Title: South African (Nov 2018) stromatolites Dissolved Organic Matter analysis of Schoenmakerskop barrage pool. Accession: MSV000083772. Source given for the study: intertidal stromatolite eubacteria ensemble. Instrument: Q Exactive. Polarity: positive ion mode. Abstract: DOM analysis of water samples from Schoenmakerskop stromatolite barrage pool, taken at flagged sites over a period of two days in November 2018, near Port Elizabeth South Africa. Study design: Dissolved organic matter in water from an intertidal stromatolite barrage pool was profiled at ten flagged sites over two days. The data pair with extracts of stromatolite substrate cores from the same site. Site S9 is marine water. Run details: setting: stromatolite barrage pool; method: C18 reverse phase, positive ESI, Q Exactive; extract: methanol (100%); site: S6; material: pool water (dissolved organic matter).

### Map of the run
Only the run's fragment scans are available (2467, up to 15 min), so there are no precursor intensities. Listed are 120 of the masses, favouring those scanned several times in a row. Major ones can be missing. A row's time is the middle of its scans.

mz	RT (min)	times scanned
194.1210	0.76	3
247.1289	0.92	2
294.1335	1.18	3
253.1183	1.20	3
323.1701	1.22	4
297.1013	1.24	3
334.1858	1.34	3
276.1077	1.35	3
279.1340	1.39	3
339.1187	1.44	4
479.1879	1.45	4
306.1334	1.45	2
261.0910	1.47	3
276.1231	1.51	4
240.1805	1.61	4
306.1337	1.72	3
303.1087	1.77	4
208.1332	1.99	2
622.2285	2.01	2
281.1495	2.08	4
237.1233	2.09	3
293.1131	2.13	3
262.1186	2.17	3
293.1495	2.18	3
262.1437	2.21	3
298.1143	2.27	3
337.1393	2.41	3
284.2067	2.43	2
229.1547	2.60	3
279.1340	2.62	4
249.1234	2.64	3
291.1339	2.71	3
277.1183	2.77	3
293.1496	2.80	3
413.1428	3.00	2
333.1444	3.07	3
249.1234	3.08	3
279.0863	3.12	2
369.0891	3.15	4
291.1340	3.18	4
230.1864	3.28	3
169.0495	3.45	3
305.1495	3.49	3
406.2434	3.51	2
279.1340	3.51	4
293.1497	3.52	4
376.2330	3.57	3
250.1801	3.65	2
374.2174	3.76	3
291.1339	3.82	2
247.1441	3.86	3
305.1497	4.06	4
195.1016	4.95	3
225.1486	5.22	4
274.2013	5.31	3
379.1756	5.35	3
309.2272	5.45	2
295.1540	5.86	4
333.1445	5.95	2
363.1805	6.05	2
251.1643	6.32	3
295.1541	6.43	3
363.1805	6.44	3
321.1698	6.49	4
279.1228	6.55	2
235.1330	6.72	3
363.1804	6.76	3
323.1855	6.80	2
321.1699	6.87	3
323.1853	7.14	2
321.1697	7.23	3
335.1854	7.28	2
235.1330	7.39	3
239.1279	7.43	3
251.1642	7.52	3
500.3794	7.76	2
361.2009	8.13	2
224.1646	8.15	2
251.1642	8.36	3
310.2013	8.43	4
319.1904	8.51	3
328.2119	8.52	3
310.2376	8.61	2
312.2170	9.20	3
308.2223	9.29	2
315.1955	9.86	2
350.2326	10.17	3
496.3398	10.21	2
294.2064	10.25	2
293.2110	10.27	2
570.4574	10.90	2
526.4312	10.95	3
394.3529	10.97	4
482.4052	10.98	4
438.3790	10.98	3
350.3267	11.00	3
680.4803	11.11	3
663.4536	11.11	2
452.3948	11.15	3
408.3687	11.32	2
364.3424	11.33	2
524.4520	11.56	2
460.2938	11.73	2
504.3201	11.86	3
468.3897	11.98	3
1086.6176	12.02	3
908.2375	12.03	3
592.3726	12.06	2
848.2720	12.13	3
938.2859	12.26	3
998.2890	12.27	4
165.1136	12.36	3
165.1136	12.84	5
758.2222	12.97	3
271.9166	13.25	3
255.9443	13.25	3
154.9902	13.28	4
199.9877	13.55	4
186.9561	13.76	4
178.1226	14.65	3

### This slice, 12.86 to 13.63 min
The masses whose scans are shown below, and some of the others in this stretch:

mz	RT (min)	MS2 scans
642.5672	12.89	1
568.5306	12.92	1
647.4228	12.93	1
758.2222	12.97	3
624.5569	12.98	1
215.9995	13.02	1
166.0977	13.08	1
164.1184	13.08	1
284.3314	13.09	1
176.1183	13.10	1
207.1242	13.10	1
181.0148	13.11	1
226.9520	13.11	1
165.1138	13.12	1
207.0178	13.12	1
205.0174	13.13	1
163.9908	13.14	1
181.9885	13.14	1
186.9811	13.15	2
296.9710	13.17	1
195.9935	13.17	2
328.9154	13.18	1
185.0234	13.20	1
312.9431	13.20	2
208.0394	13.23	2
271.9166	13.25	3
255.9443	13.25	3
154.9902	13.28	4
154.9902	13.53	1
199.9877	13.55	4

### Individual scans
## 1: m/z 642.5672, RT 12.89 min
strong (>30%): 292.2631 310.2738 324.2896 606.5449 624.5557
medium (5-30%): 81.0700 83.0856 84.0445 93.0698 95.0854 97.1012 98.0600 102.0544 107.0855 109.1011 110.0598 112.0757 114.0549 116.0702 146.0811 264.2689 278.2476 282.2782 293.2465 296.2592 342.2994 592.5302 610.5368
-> Peaks explained: 624.5557 C38H74NO5+, 606.5449 C38H72NO4+, 592.5302 C37H70NO4+, 324.2896 C20H38NO2+, 310.2738 C19H36NO2+, 292.2631 C19H34NO+. Likely formula C38H75NO6 ([M+H]+, ion C38H76NO6+).

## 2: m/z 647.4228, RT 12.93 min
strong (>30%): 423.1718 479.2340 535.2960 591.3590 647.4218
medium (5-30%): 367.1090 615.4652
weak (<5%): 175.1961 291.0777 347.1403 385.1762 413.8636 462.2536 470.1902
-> Mass differences fit C4H8 to 591.3590. Formula candidates: C41H60O4P+ 0.38; C31H59N4O10+ 0.13. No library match.

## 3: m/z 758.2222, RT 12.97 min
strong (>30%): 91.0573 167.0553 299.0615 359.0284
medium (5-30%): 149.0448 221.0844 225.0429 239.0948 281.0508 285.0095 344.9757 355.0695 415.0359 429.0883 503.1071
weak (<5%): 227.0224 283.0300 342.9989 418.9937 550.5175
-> Reads as siloxane background ion.

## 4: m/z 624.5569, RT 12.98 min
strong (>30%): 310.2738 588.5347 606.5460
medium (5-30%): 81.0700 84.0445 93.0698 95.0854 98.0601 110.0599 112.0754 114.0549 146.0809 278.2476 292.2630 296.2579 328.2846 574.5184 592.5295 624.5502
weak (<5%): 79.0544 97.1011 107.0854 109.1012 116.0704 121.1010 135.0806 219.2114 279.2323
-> Mass differences fit H2O to 606.5460, 2 H2O to 588.5347. Fragments: 606.5460 C38H72NO4+, 588.5347 C38H70NO3+, 310.2738 C19H36NO2+. Tentatively the lipid Cer 38:2;O4 (C38H73NO5, [M+H]+).

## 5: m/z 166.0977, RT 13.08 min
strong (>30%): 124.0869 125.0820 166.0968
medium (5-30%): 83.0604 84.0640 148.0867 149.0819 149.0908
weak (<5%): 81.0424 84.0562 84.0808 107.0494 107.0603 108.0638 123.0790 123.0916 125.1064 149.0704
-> Mass differences fit C2H2O to 124.0869. Peaks explained: 148.0867 C8H10N3+, 124.0869 C6H10N3+, 83.0604 C4H7N2+. Likely formula C8H11N3O ([M+H]+, ion C8H12N3O+).

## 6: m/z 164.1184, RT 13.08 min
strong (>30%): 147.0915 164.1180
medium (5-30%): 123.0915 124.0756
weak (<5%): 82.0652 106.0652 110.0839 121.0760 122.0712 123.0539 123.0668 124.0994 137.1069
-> Fragment formulas: 147.0915 C9H11N2+, 106.0652 C7H8N+. The ion is C9H14N3+.

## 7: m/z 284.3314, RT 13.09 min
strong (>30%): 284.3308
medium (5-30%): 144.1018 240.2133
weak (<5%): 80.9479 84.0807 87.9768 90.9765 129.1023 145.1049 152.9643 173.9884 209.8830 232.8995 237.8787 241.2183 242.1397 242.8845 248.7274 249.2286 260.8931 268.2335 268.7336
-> Formula: undetermined. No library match.

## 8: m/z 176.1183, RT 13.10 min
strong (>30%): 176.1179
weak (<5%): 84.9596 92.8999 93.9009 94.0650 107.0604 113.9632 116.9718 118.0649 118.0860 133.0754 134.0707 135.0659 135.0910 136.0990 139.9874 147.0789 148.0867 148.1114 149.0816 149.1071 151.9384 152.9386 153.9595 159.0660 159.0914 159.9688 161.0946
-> Fragments: 159.0914 C10H11N2+, 134.0707 C7H8N3+. The ion is C10H14N3+.

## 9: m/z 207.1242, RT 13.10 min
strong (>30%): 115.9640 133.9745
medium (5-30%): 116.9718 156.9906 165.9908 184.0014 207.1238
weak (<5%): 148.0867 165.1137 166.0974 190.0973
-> The ion is C10H15N4O+. A better scan would help confirm this. Much of the strong signal is not assigned to this ion.

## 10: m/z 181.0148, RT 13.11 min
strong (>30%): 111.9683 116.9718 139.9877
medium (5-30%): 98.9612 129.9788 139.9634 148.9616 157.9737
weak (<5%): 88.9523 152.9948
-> Reads as inorganic or metal-containing ion.

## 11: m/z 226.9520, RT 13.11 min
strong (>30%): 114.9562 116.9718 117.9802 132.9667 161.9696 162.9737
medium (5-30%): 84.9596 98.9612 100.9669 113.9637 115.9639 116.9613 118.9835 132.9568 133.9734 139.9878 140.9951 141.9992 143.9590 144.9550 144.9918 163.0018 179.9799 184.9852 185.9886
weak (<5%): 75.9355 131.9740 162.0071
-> Reads as salt cluster ion.

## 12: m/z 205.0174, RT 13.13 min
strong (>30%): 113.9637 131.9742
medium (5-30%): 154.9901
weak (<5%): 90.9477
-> Reads as inorganic or metal-containing ion.

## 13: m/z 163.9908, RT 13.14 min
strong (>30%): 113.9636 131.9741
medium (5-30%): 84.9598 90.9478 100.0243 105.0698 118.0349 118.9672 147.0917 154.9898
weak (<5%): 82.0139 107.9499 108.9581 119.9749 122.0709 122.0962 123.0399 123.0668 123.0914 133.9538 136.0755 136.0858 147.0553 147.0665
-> Probably not a sample metabolite as such: iron adduct ion, FeC5H6N3+.

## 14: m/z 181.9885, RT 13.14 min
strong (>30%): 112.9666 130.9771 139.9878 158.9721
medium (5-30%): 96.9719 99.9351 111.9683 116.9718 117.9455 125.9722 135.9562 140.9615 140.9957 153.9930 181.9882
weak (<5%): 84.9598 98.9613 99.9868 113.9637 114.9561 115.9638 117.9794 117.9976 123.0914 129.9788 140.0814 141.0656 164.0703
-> Reads as inorganic or metal-containing ion.

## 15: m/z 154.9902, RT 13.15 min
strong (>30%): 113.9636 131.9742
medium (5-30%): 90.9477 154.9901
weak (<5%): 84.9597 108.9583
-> Reads as inorganic or metal-containing ion.

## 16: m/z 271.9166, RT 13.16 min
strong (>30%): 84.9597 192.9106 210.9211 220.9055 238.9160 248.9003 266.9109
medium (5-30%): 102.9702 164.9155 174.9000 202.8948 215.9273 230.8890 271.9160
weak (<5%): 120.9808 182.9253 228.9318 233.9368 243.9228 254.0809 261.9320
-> Reads as inorganic or metal-containing ion.

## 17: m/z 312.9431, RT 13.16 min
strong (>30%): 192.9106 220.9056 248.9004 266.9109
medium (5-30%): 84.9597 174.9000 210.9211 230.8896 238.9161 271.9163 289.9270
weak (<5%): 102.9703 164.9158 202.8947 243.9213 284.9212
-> Reads as inorganic or metal-containing ion.

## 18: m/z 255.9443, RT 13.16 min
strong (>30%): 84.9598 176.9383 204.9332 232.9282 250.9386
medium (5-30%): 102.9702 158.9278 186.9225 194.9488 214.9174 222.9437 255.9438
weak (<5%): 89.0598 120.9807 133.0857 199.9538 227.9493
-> Reads as inorganic or metal-containing ion.

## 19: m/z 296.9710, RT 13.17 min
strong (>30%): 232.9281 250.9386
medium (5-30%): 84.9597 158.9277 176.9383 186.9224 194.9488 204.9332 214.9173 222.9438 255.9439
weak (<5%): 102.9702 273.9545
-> Reads as inorganic or metal-containing ion.

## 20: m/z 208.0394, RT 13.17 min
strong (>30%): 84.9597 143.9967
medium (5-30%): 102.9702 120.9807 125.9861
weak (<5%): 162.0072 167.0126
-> Probably not a sample metabolite as such: calcium adduct ion, CaC7H10N3O2+.

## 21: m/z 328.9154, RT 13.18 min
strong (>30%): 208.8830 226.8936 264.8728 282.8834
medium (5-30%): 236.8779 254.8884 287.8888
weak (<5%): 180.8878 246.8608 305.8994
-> Reads as inorganic or metal-containing ion.

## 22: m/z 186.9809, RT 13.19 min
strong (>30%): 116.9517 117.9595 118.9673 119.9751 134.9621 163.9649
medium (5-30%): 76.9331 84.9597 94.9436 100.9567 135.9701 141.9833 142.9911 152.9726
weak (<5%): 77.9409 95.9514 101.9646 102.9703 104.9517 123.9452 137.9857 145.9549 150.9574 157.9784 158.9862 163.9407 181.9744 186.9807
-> Reads as inorganic or metal-containing ion.

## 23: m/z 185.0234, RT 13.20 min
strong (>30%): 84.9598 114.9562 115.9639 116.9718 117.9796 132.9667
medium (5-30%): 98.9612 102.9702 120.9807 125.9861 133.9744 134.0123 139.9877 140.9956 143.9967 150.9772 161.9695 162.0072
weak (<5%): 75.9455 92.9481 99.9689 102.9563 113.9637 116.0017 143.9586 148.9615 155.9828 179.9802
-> Reads as inorganic or metal-containing ion.

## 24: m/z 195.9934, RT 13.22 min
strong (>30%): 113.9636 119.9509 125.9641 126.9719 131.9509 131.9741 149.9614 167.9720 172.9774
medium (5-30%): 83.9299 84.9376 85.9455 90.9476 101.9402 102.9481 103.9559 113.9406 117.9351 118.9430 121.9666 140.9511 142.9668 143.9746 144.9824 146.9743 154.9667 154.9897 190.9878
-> Reads as inorganic or metal-containing ion.

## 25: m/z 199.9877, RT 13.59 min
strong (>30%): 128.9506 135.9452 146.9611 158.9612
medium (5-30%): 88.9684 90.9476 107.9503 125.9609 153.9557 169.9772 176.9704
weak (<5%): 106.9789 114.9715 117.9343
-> Reads as inorganic or metal-containing ion.

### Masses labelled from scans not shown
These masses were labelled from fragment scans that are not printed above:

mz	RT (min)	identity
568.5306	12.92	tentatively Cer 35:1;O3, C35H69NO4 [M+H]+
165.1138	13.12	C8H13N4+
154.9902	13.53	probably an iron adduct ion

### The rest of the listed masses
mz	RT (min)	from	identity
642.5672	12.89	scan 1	probably C38H75NO6 [M+H]+
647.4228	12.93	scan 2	not assigned
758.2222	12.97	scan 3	probably a siloxane background ion
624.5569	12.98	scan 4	tentatively Cer 38:2;O4, C38H73NO5 [M+H]+
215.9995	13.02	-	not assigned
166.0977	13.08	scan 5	probably C8H11N3O [M+H]+
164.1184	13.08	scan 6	C9H14N3+
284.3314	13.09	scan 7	not assigned
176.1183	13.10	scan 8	C10H14N3+
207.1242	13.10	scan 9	probably C10H15N4O+ (the spectrum may be mixed)
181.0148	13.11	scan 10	probably an inorganic or metal-containing ion
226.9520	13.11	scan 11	probably a salt cluster ion
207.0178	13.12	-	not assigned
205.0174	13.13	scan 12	probably an inorganic or metal-containing ion
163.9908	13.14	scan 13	probably an iron adduct ion
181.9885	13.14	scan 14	probably an inorganic or metal-containing ion
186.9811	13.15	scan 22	probably an inorganic or metal-containing ion
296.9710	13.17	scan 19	probably an inorganic or metal-containing ion
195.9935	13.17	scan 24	probably an inorganic or metal-containing ion
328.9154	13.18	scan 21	probably an inorganic or metal-containing ion
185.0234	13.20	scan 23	probably an inorganic or metal-containing ion
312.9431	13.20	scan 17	probably an inorganic or metal-containing ion
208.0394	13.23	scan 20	probably a calcium adduct ion
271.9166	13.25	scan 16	probably an inorganic or metal-containing ion
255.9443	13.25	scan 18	probably an inorganic or metal-containing ion
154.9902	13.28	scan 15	probably an inorganic or metal-containing ion
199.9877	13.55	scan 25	probably an inorganic or metal-containing ion